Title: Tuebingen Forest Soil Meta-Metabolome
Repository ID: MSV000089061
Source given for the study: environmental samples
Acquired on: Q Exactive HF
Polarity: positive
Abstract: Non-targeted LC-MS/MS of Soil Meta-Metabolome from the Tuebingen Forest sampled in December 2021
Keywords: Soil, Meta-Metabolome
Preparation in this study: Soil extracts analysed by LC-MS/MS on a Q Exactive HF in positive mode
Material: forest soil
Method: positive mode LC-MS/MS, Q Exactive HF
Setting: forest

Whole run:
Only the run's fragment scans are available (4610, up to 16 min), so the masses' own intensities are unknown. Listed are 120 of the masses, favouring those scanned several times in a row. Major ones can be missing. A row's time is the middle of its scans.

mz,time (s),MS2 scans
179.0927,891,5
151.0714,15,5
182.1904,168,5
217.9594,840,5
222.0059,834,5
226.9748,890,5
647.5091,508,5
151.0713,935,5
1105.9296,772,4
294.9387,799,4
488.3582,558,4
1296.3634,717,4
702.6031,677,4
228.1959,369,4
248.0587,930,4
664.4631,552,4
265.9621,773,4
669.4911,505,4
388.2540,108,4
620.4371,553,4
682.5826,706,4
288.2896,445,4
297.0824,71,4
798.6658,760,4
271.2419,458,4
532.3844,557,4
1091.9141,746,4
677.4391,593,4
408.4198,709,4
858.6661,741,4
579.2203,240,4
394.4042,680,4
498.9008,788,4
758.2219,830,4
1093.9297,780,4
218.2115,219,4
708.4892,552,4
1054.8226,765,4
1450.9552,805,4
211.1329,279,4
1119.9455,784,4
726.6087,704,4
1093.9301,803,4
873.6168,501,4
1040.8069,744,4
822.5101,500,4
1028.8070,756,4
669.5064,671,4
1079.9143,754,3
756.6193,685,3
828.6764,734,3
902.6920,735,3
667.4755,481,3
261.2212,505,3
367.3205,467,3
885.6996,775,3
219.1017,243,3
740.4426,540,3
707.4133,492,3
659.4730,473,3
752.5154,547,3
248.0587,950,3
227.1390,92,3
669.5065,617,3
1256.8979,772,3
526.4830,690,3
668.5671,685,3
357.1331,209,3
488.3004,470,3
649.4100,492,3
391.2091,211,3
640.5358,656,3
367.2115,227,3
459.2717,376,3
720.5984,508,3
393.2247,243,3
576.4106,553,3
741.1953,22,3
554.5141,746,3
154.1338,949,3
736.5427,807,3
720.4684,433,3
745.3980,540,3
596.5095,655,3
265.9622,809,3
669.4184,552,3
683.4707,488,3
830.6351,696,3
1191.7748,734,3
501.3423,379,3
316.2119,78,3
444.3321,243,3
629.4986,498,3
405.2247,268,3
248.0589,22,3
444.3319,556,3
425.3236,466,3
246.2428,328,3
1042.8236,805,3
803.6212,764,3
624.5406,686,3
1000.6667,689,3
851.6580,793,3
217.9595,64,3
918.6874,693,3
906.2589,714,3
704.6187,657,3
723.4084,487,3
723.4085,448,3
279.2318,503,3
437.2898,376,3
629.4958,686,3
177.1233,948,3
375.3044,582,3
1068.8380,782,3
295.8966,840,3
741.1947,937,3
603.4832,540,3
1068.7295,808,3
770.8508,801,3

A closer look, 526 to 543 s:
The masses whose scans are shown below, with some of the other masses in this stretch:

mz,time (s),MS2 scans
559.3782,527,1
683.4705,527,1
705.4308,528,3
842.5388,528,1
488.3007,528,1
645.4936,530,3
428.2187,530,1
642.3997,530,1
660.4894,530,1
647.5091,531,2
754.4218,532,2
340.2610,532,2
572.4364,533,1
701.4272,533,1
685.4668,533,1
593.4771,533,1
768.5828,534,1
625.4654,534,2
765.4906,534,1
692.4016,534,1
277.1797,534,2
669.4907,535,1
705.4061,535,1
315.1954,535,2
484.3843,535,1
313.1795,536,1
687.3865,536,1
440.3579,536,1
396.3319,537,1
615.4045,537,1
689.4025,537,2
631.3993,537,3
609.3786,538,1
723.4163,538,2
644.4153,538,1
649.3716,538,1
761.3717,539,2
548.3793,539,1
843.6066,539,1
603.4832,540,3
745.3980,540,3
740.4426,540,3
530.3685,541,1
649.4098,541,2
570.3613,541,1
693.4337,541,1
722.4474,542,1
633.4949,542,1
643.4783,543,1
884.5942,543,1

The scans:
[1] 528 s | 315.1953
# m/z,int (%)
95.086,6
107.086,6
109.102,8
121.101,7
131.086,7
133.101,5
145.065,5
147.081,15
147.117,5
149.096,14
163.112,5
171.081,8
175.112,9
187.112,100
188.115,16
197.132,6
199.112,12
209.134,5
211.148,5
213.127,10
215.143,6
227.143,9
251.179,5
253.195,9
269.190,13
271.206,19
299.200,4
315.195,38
Tentative: 1,4a-dimethyl-9-oxo-7-propan-2-yl-3,4,10,10a-tetrahydro-2H-phenanthrene-1-carboxylic acid (C20H26O3, [M+H]+), CC(C)c1ccc2c(c1)C(=O)CC1C(C)(C(=O)O)CCCC21C, or a close isomer. Belongs to Lipids and lipid-like molecules / Prenol lipids.
Peaks: 107.086 C8H11+; 109.102 C8H13+; 131.086 C10H11+; 145.065 C10H9O+; 147.081 C10H11O+; 149.096 C10H13O+; 163.112 C11H15O+; 171.081 C12H11O+; 175.112 C12H15O+; 187.112 C13H15O+; 197.132 C15H17+; 199.112 C14H15O+; 213.127 C15H17O+; 227.143 C16H19O+; 251.179 C19H23+; 269.190 C19H25O+; 271.206 C19H27O+; 315.195 C20H27O3+ (precursor)

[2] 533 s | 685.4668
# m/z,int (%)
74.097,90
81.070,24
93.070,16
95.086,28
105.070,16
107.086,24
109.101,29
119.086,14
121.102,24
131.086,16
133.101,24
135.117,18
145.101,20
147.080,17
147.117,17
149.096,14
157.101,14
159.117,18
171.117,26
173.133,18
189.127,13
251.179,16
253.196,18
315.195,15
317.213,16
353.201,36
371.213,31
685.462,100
Small ions: 173.133 C13H17+, 171.117 C13H15+, 157.101 C12H13+, 149.096 C10H13O+, 131.086 C10H11+, 119.086 C9H11+, 109.101 C8H13+, 107.086 C8H11+, 105.070 C8H9+, 95.086 C7H11+, 93.070 C7H9+, 81.070 C6H9+.

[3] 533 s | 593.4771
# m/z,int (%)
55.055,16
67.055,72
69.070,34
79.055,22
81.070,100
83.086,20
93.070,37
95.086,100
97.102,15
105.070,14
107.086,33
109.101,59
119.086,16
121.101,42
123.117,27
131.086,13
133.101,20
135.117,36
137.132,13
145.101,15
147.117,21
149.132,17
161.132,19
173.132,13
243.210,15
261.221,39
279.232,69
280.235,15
The ion is C36H65O6+.
Peaks: 55.055 C4H7+; 67.055 C5H7+; 69.070 C5H9+; 79.055 C6H7+; 81.070 C6H9+; 83.086 C6H11+; 93.070 C7H9+; 95.086 C7H11+; 97.102 C7H13+; 105.070 C8H9+; 107.086 C8H11+; 109.101 C8H13+; 119.086 C9H11+; 131.086 C10H11+; 137.132 C10H17+; 149.132 C11H17+; 161.132 C12H17+; 173.132 C13H17+; 243.210 C18H27+; 261.221 C18H29O+; 279.232 C18H31O2+

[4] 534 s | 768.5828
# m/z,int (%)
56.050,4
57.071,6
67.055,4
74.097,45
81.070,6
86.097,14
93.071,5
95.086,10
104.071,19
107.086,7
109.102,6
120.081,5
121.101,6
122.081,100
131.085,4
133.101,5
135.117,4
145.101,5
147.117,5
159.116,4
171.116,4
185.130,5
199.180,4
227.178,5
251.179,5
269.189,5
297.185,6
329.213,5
Small ions: 122.081 C4H12NO3+, 109.102 C8H13+, 107.086 C8H11+, 104.071 C4H10NO2+, 95.086 C7H11+, 86.097 C5H12N+, 81.070 C6H9+.

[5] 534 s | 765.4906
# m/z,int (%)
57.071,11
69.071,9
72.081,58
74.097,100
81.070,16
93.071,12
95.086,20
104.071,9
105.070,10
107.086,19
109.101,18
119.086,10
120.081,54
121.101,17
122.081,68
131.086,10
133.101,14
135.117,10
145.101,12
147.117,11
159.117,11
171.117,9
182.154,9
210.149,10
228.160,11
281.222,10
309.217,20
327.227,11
Small ions: 171.117 C13H15+, 131.086 C10H11+, 122.081 C4H12NO3+, 120.081 C8H10N+, 119.086 C9H11+, 109.101 C8H13+, 107.086 C8H11+, 105.070 C8H9+, 104.071 C4H10NO2+, 95.086 C7H11+, 81.070 C6H9+, 74.097 C4H12N+.

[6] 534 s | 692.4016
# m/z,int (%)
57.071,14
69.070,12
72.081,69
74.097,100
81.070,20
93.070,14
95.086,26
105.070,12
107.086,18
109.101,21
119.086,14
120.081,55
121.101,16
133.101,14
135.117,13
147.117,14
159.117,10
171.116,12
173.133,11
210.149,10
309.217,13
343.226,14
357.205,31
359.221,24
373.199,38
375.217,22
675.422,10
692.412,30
Small ions: 173.133 C13H17+, 120.081 C8H10N+, 119.086 C9H11+, 109.101 C8H13+, 107.086 C8H11+, 105.070 C8H9+, 95.086 C7H11+, 93.070 C7H9+, 81.070 C6H9+, 69.070 C5H9+.

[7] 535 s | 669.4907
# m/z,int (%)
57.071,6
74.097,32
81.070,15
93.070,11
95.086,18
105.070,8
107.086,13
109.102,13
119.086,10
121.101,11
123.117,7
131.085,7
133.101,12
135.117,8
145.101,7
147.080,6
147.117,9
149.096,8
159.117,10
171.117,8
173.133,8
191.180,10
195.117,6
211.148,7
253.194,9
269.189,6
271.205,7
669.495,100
Small ions: 173.133 C13H17+, 171.117 C13H15+, 149.096 C10H13O+, 131.085 C10H11+, 119.086 C9H11+, 109.102 C8H13+, 107.086 C8H11+, 105.070 C8H9+, 95.086 C7H11+, 93.070 C7H9+.

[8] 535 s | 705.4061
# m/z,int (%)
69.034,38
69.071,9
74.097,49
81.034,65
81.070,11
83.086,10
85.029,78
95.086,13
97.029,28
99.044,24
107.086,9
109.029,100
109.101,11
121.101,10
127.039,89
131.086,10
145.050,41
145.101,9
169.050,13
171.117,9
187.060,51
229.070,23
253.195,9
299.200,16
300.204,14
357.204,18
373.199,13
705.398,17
Small ions: 171.117 C13H15+, 169.050 C8H9O4+, 145.050 C6H9O4+, 131.086 C10H11+, 127.039 C6H7O3+, 109.101 C8H13+, 109.029 C6H5O2+, 107.086 C8H11+, 99.044 C5H7O2+, 97.029 C5H5O2+, 95.086 C7H11+, 85.029 C4H5O2+, 83.086 C6H11+, 81.034 C5H5O+.

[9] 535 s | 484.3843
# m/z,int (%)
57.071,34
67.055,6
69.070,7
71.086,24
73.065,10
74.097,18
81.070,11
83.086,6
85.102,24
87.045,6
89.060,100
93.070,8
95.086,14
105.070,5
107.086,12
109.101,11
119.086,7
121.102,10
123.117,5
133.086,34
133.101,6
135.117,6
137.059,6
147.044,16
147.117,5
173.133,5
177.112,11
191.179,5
Ion C24H54NO8+, likely [M+NH4]+ of C24H50O8; structure open. Class: Organooxygen compounds.
Ranked candidates for C24H50O8 [M+NH4]+: 0.44 CCCCCCCCCCOCCOCCOCCOCCOCCOCCOCCO; 0.56 none of these
Peaks: 57.071 C4H9+; 67.055 C5H7+; 69.070 C5H9+; 71.086 C5H11+; 73.065 C4H9O+; 81.070 C6H9+; 83.086 C6H11+; 85.102 C6H13+; 87.045 C4H7O2+; 89.060 C4H9O2+; 93.070 C7H9+; 95.086 C7H11+; 105.070 C8H9+; 107.086 C8H11+; 109.101 C8H13+; 119.086 C9H11+; 137.059 C8H9O2+; 147.044 C9H7O2+; 173.133 C13H17+; 177.112 C8H17O4+; 191.179 C14H23+

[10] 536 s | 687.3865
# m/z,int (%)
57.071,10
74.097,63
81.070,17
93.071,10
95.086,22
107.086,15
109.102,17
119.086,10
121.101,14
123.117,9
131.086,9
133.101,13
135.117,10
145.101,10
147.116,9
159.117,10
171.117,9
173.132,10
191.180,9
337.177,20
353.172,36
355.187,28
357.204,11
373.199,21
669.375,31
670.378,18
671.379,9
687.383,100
Small ions: 173.132 C13H17+, 171.117 C13H15+, 131.086 C10H11+, 119.086 C9H11+, 109.102 C8H13+, 107.086 C8H11+, 95.086 C7H11+, 81.070 C6H9+.

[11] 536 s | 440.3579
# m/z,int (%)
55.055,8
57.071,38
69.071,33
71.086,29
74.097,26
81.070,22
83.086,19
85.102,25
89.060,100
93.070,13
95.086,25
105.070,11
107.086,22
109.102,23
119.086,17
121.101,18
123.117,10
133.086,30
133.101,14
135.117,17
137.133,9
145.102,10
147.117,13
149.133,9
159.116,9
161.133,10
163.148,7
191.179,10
The ion is C22H50NO7+. Class: Organooxygen compounds. This scan alone may not settle the call.
Peaks: 55.055 C4H7+; 57.071 C4H9+; 69.071 C5H9+; 71.086 C5H11+; 81.070 C6H9+; 83.086 C6H11+; 85.102 C6H13+; 89.060 C4H9O2+; 93.070 C7H9+; 95.086 C7H11+; 105.070 C8H9+; 107.086 C8H11+; 109.102 C8H13+; 119.086 C9H11+; 137.133 C10H17+; 149.133 C11H17+; 161.133 C12H17+; 163.148 C12H19+; 191.179 C14H23+

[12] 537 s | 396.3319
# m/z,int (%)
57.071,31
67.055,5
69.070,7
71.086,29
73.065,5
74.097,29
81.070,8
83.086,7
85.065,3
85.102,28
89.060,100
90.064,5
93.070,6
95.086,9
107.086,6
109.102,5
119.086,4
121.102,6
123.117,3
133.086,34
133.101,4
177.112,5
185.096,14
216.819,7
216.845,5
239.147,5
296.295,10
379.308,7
The ion is C20H46NO6+. Class: Organooxygen compounds.
Peaks: 57.071 C4H9+; 67.055 C5H7+; 69.070 C5H9+; 71.086 C5H11+; 73.065 C4H9O+; 81.070 C6H9+; 83.086 C6H11+; 85.102 C6H13+; 89.060 C4H9O2+; 93.070 C7H9+; 95.086 C7H11+; 107.086 C8H11+; 109.102 C8H13+; 177.112 C8H17O4+; 296.295 C19H38NO+

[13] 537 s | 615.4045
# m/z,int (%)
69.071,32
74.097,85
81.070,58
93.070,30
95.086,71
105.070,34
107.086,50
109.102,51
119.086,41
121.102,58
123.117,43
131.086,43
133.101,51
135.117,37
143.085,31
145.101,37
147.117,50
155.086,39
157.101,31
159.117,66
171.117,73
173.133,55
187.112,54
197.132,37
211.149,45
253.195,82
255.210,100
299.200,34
Tentative composition C40H55O5+. This ion alone may not settle the call.
Peaks: 69.071 C5H9+; 81.070 C6H9+; 93.070 C7H9+; 95.086 C7H11+; 105.070 C8H9+; 107.086 C8H11+; 109.102 C8H13+; 119.086 C9H11+; 131.086 C10H11+; 143.085 C11H11+; 155.086 C12H11+; 157.101 C12H13+; 171.117 C13H15+; 173.133 C13H17+; 187.112 C13H15O+; 197.132 C15H17+; 211.149 C16H19+; 253.195 C19H25+; 255.210 C19H27+

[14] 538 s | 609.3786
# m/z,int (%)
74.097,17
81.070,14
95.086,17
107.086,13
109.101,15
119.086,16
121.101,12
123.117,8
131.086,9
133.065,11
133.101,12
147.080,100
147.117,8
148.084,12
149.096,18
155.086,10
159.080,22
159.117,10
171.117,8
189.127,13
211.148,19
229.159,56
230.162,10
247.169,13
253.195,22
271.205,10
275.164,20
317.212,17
Small ions: 171.117 C13H15+, 155.086 C12H11+, 149.096 C10H13O+, 131.086 C10H11+, 119.086 C9H11+, 109.101 C8H13+, 107.086 C8H11+, 95.086 C7H11+, 81.070 C6H9+.

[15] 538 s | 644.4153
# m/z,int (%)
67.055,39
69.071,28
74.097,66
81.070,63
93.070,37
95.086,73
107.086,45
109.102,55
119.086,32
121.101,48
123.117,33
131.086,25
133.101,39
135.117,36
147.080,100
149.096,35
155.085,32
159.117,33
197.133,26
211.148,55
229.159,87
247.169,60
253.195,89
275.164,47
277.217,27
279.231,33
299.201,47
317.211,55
Candidate ion formulas, none certain: C37H58NO8+, score 0.73. Under C37H58NO8+: assigned product ions: 317.211 C20H29O3+, 299.201 C20H27O2+, 279.231 C18H31O2+, 277.217 C18H29O2+, 275.164 C17H23O3+, 253.195 C19H25+, 247.169 C16H23O2+, 229.159 C16H21O+, 211.148 C16H19+, 197.133 C15H17+, 155.085 C12H11+, 149.096 C10H13O+, 147.080 C10H11O+, 131.086 C10H11+, 119.086 C9H11+, 109.102 C8H13+, 107.086 C8H11+, 95.086 C7H11+, 93.070 C7H9+, 81.070 C6H9+, 74.097 C4H12N+, 69.071 C5H9+, 67.055 C5H7+.

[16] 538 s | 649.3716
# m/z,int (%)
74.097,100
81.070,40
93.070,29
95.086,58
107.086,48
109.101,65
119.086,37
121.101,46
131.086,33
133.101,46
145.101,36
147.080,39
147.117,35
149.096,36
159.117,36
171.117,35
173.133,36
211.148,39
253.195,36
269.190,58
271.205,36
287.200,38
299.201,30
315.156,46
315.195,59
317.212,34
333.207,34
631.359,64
Small ions: 173.133 C13H17+, 171.117 C13H15+, 149.096 C10H13O+, 131.086 C10H11+, 119.086 C9H11+, 109.101 C8H13+, 107.086 C8H11+, 95.086 C7H11+, 93.070 C7H9+.

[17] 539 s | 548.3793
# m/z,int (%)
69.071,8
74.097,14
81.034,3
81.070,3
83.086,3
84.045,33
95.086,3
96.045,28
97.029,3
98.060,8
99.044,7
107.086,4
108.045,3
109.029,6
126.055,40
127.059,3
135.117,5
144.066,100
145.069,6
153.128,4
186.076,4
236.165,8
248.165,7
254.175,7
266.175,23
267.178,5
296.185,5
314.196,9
Ion C28H54NO9+, likely [M+H]+ of C28H53NO9; structure open.
Peaks: 69.071 C5H9+; 74.097 C4H12N+; 84.045 C4H6NO+; 96.045 C5H6NO+; 98.060 C5H8NO+; 99.044 C5H7O2+; 109.029 C6H5O2+; 126.055 C6H8NO2+; 144.066 C6H10NO3+; 153.128 C10H17O+; 186.076 C8H12NO4+; 236.165 C14H22NO2+; 248.165 C15H22NO2+; 254.175 C14H24NO3+; 266.175 C15H24NO3+; 296.185 C16H26NO4+; 314.196 C16H28NO5+

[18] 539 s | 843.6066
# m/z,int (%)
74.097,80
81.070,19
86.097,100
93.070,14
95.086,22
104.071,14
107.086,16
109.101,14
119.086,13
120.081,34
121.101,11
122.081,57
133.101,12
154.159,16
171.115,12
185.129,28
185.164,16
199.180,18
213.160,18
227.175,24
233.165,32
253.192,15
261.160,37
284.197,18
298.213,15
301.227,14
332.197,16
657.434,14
Small ions: 122.081 C4H12NO3+, 120.081 C8H10N+, 119.086 C9H11+, 109.101 C8H13+, 107.086 C8H11+, 104.071 C4H10NO2+, 95.086 C7H11+, 93.070 C7H9+, 86.097 C5H12N+.

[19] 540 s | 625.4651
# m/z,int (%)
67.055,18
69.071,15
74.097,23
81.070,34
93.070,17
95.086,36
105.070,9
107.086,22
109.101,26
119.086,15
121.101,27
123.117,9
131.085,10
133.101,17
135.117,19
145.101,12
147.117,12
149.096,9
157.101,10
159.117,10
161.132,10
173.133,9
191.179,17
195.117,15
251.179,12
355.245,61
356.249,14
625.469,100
Small ions: 173.133 C13H17+, 157.101 C12H13+, 149.096 C10H13O+, 131.085 C10H11+, 119.086 C9H11+, 109.101 C8H13+, 107.086 C8H11+, 105.070 C8H9+, 95.086 C7H11+, 81.070 C6H9+.

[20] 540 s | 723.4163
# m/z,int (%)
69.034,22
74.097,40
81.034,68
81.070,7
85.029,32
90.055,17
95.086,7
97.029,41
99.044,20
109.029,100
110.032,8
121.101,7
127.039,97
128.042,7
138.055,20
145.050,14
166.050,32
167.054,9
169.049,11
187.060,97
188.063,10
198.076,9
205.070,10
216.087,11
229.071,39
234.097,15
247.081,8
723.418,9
The ion is C35H63O15+. This ion alone may not settle the call.
Peaks: 69.034 C4H5O+; 81.034 C5H5O+; 81.070 C6H9+; 85.029 C4H5O2+; 95.086 C7H11+; 97.029 C5H5O2+; 99.044 C5H7O2+; 109.029 C6H5O2+; 127.039 C6H7O3+; 145.050 C6H9O4+; 169.049 C8H9O4+; 187.060 C8H11O5+; 205.070 C8H13O6+; 229.071 C10H13O6+; 247.081 C10H15O7+; 723.418 C35H63O15+ (precursor)

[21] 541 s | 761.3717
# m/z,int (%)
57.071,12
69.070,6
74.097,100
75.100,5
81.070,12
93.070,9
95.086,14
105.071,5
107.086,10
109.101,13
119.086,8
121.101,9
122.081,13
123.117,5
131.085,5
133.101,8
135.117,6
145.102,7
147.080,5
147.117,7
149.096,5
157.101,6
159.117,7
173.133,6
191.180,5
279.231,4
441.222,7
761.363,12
The ion is C35H62KO15+. This ion alone may not settle the call. Some main peaks are unassigned, so the spectrum may be mixed.

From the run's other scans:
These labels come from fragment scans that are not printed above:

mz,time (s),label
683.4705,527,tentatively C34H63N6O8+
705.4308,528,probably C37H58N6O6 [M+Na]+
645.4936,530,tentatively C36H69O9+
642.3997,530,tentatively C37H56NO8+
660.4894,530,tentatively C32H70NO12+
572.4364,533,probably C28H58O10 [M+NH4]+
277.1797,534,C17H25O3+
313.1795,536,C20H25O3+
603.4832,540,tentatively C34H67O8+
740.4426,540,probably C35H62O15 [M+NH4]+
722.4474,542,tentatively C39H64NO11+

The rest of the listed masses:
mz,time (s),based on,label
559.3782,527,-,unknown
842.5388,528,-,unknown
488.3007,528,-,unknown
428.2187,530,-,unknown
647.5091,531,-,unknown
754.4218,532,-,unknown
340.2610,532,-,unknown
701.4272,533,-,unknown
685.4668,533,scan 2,unknown
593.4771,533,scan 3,C36H65O6+
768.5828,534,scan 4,unknown
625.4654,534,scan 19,unknown
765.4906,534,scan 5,unknown
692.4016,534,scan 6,unknown
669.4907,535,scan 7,unknown
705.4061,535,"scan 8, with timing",probably [M+H-H2O]+ of the molecule that gives 740.4426 (C35H62O15)
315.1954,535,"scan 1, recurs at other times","tentatively 1,4a-dimethyl-9-oxo-7-propan-2-yl-3,4,10,10a-tetrahydro-2H-phenanthrene-1-carboxylic acid or an isomer, C20H26O3 [M+H]+ (perhaps background, or a peak's tail)"
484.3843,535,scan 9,probably C24H50O8 [M+NH4]+
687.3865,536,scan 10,unknown
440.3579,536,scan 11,probably C22H50NO7+
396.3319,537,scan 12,C20H46NO6+
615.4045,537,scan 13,tentatively C40H55O5+
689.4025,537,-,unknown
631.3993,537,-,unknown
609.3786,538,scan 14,unknown
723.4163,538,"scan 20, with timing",probably [M+H]+ of the molecule that gives 740.4426 (C35H62O15)
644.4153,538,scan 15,unknown
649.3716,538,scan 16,unknown
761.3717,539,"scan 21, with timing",probably [M+K]+ of the molecule that gives 740.4426 (C35H62O15)
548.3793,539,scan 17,probably C28H53NO9 [M+H]+
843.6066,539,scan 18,unknown
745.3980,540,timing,probably [M+Na]+ of the molecule that gives 740.4426 (C35H62O15)
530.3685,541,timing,probably [M+H-H2O]+ of the molecule that gives 548.3793 (C28H53NO9)
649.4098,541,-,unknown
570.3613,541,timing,probably [M+Na]+ of the molecule that gives 548.3793 (C28H53NO9)
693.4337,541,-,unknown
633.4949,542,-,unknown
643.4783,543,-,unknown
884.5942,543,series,"probably a PEG-type polymer or detergent, one of a series 44.026 Da apart in neutral mass"

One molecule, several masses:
- At 539 s, 3 masses probably come from one molecule, C28H53NO9: 548.3793 [M+H]+, 570.3613 [M+Na]+ and 530.3685 [M+H-H2O]+.
- At 540 s, 5 masses probably come from one molecule, C35H62O15: 740.4426 [M+NH4]+, 723.4163 [M+H]+, 745.3980 [M+Na]+, 761.3717 [M+K]+ and 705.4061 [M+H-H2O]+.